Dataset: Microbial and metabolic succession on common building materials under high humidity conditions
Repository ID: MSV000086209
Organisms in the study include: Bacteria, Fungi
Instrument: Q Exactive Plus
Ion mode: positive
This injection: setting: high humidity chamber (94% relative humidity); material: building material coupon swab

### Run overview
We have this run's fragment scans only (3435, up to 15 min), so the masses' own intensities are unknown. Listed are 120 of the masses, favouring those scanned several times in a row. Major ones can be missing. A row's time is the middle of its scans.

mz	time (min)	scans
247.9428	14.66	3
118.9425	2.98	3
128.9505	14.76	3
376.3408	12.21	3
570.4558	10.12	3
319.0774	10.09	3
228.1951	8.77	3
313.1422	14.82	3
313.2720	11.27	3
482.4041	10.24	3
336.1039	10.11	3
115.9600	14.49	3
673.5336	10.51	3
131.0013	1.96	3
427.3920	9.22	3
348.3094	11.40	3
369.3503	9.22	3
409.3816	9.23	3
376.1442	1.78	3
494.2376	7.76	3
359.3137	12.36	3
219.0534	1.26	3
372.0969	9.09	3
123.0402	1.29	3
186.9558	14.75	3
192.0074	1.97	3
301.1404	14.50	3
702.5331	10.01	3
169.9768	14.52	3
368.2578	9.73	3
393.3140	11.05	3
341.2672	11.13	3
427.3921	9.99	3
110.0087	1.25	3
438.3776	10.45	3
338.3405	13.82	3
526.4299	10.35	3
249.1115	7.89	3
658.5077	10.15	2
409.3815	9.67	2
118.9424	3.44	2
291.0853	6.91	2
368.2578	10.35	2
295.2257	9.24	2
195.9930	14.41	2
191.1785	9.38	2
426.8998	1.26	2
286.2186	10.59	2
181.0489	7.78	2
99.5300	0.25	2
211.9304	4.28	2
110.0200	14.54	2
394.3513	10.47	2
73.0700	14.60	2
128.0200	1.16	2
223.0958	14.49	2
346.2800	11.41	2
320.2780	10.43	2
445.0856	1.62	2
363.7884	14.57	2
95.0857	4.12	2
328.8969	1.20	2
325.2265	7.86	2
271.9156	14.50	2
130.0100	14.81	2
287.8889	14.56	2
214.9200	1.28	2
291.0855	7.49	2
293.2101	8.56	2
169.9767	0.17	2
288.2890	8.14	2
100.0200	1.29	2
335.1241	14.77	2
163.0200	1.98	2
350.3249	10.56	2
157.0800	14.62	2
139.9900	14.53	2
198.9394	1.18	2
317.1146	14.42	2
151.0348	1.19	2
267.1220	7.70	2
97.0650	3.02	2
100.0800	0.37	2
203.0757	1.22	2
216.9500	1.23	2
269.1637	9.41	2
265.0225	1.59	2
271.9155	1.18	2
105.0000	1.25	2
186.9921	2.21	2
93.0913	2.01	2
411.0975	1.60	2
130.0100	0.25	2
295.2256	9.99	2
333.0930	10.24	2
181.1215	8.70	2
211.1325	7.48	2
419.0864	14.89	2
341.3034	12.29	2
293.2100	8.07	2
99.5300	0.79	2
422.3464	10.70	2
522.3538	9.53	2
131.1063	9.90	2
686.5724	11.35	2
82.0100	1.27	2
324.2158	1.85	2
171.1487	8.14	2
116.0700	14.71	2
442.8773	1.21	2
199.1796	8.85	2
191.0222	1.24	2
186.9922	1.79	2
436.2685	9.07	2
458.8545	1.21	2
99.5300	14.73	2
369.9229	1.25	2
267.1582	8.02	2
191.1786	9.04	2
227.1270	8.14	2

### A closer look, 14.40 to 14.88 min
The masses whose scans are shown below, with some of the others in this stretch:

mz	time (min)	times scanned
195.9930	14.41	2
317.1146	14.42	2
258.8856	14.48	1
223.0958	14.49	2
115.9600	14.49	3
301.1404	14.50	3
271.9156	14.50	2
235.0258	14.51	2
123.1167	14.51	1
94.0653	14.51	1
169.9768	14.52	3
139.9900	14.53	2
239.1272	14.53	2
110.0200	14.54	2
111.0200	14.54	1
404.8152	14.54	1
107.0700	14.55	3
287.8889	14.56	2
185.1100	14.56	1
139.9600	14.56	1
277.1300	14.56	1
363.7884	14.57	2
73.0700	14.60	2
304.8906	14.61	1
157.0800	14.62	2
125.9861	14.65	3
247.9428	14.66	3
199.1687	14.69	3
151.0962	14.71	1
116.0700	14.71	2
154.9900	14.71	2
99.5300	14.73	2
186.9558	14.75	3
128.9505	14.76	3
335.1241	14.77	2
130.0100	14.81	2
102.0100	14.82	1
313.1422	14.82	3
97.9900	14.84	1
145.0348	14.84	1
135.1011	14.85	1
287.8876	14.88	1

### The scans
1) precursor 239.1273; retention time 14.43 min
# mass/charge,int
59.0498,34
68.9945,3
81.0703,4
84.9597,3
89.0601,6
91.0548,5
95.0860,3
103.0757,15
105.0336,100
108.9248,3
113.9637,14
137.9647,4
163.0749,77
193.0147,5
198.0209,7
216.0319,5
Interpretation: Ion C13H19O4+, likely [M+H]+ of C13H18O4; structure open.
Chance of each structure for C13H18O4 [M+H]+:
2-[2-(2-methoxyethoxy)ethoxy]-1-phenylethanone, COCCOCCOCC(=O)c1ccccc1: 14%
1-(2-hydroxypropoxy)propan-2-yl benzoate, CC(O)COCC(C)OC(=O)c1ccccc1: 9%
none of these: 77%
Peak formulas, by exact mass:
m/z 59.0498 C3H7O+
m/z 89.0601 C4H9O2+
m/z 91.0548 C7H7+
m/z 103.0757 C5H11O2+
m/z 105.0336 C7H5O+
m/z 163.0749 C10H11O2+ (loss of C3H8O2)

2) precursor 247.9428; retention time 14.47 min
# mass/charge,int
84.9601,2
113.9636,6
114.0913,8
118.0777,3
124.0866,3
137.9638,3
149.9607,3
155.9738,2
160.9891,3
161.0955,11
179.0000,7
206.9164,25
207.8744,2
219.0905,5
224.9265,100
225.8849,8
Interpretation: Probably not a sample metabolite as such: iron adduct ion, FeC6H8O5S+.

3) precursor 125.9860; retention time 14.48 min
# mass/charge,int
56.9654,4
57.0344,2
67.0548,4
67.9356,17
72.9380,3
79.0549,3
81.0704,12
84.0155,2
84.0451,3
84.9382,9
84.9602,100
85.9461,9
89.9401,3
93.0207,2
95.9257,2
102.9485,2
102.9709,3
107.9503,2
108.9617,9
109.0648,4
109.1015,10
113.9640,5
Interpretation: Likely inorganic or metal-containing ion.

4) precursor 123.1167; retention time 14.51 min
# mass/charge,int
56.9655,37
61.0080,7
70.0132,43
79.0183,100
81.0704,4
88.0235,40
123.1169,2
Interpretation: Best ion formula, uncertain: C9H15+. Some main peaks are unassigned, so the spectrum may be mixed.

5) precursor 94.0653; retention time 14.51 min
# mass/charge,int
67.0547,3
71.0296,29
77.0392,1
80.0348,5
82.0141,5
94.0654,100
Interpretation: Precursor loses HCN to 67.0547. By mass alone: 67.0547 C5H7+.

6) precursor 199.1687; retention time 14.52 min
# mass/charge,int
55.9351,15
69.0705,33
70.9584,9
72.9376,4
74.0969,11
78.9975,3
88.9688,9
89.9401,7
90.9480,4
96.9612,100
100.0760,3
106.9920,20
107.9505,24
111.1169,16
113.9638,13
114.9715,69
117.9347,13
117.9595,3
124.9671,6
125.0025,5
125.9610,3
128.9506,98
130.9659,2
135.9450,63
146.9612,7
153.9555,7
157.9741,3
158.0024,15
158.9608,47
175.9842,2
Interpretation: Best ion formula, uncertain: C12H23O2+. Some main peaks are unassigned, so the spectrum may be mixed.

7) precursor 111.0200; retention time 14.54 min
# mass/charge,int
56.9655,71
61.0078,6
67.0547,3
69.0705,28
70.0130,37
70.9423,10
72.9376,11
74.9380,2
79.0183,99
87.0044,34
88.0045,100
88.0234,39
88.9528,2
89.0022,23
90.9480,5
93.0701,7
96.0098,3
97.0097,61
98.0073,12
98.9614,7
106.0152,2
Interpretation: No confident match or formula.

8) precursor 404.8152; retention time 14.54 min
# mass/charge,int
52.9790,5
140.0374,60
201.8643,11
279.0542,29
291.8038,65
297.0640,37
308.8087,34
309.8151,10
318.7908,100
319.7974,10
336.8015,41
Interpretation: Likely inorganic or metal-containing ion.

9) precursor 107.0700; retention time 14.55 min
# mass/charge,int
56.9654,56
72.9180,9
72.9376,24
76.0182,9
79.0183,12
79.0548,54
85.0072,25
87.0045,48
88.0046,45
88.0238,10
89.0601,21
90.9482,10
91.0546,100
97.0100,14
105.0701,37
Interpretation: Best ion formula, uncertain: C4H11O3+. Some main peaks are unassigned, so the spectrum may be mixed.

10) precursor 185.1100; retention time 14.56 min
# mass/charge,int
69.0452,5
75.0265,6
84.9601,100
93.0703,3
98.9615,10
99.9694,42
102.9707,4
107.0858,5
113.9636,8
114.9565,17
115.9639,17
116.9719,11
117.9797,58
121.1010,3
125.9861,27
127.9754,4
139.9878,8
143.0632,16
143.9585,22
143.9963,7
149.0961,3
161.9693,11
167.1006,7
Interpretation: Precursor loses C3H6 to 143.0632. By mass alone: 69.0452 C3H5N2+.

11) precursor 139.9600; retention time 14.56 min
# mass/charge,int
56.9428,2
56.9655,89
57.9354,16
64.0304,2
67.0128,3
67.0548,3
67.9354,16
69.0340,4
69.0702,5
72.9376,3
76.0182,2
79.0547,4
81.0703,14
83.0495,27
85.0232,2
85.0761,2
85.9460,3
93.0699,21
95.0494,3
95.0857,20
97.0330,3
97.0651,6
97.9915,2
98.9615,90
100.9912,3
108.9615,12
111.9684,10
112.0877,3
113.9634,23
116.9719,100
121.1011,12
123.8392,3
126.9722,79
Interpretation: Not annotated.

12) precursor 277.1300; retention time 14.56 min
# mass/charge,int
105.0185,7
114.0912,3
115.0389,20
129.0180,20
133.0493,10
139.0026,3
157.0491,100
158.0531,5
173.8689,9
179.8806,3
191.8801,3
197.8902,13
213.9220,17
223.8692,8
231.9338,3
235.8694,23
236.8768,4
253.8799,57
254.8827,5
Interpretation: By mass alone: 115.0389 C5H7O3+, 105.0185 C3H5O4+.

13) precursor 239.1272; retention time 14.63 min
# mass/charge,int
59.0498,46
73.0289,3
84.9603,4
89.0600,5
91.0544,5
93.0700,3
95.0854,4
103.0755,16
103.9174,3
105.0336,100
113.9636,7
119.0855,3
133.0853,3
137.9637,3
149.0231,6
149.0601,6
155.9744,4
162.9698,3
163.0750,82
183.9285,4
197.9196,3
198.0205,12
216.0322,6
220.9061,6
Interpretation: Ion C13H19O4+, likely [M+H]+ of C13H18O4; structure open.
Chance of each structure for C13H18O4 [M+H]+:
2-[2-(2-methoxyethoxy)ethoxy]-1-phenylethanone, COCCOCCOCC(=O)c1ccccc1: 14%
1-(2-hydroxypropoxy)propan-2-yl benzoate, CC(O)COCC(C)OC(=O)c1ccccc1: 9%
none of these: 77%
Peak formulas, by exact mass:
m/z 59.0498 C3H7O+
m/z 89.0600 C4H9O2+
m/z 91.0544 C7H7+
m/z 95.0854 C7H11+
m/z 103.0755 C5H11O2+
m/z 105.0336 C7H5O+
m/z 149.0601 C9H9O2+ (loss of C4H10O2)
m/z 163.0750 C10H11O2+ (loss of C3H8O2)

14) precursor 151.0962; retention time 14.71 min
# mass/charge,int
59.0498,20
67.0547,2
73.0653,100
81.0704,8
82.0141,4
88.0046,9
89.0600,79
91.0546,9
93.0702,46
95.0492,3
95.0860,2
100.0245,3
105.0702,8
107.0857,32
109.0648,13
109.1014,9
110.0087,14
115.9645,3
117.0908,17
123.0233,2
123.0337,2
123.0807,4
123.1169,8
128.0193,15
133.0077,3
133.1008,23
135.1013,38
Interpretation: Ion C6H15O4+, likely [M+H]+ of C6H14O4; structure open. Class: Organooxygen compounds.
Chance of each structure for C6H14O4 [M+H]+:
Triethylene glycol, OCCOCCOCCO: 20%
1-ethoxy-2-(2-hydroperoxyethoxy)ethane, CCOCCOCCOO: 13%
none of these: 67%
Peak formulas, by exact mass:
m/z 59.0498 C3H7O+ (loss of C3H8O3)
m/z 73.0653 C4H9O+ (loss of C2H6O3)
m/z 89.0600 C4H9O2+ (loss of C2H6O2)

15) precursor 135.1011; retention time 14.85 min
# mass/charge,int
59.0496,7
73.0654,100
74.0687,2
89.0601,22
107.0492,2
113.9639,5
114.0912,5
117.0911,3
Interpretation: The ion is C6H15O3+. Class: Organooxygen compounds.
Peak formulas, by exact mass:
m/z 59.0496 C3H7O+ (loss of C3H8O2)
m/z 73.0654 C4H9O+ (loss of C2H6O2)
m/z 89.0601 C4H9O2+ (loss of C2H6O)

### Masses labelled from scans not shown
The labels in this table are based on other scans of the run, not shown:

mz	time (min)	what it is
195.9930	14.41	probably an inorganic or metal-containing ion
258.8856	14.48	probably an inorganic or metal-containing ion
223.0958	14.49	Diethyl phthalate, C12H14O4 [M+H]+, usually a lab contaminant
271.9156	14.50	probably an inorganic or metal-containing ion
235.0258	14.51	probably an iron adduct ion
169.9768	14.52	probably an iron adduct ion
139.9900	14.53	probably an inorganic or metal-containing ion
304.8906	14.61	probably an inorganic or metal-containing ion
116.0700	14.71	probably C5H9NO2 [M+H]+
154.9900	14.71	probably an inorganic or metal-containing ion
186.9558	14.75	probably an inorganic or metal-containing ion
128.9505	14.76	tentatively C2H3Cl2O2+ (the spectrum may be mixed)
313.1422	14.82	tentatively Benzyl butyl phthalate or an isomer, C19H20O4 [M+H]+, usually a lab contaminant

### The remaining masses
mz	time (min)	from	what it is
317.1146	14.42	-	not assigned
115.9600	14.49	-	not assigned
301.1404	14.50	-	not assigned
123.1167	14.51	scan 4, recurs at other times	tentatively C9H15+ (the spectrum may be mixed) (perhaps background, or a peak's tail)
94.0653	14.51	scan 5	not assigned
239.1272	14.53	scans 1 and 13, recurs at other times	probably C13H18O4 [M+H]+ (perhaps background, or a peak's tail)
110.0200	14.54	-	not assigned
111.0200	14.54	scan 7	not assigned
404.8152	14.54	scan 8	probably an inorganic or metal-containing ion
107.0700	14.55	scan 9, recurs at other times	tentatively C4H11O3+ (the spectrum may be mixed) (perhaps background, or a peak's tail)
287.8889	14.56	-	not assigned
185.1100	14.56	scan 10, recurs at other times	not assigned (perhaps background, or a peak's tail)
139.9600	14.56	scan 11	not assigned
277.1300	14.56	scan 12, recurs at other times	not assigned (perhaps background, or a peak's tail)
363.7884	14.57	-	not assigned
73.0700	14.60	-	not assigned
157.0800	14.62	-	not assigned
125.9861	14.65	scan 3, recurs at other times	probably an inorganic or metal-containing ion (perhaps background, or a peak's tail)
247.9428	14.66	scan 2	probably an iron adduct ion
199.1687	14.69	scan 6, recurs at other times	tentatively C12H23O2+ (the spectrum may be mixed) (perhaps background, or a peak's tail)
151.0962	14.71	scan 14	probably C6H14O4 [M+H]+
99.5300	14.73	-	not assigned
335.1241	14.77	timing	probably [M+Na]+ of the molecule that gives 313.1422 (tentatively Benzyl butyl phthalate or an isomer), usually a lab contaminant
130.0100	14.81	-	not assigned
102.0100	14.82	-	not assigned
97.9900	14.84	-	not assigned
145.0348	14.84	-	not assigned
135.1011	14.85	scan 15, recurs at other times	C6H15O3+ (perhaps background, or a peak's tail)
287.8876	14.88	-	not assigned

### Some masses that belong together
- At 14.82 min, 2 masses probably come from one molecule, tentatively Benzyl butyl phthalate or an isomer (C19H20O4), usually a lab contaminant: 313.1422 [M+H]+ and 335.1241 [M+Na]+.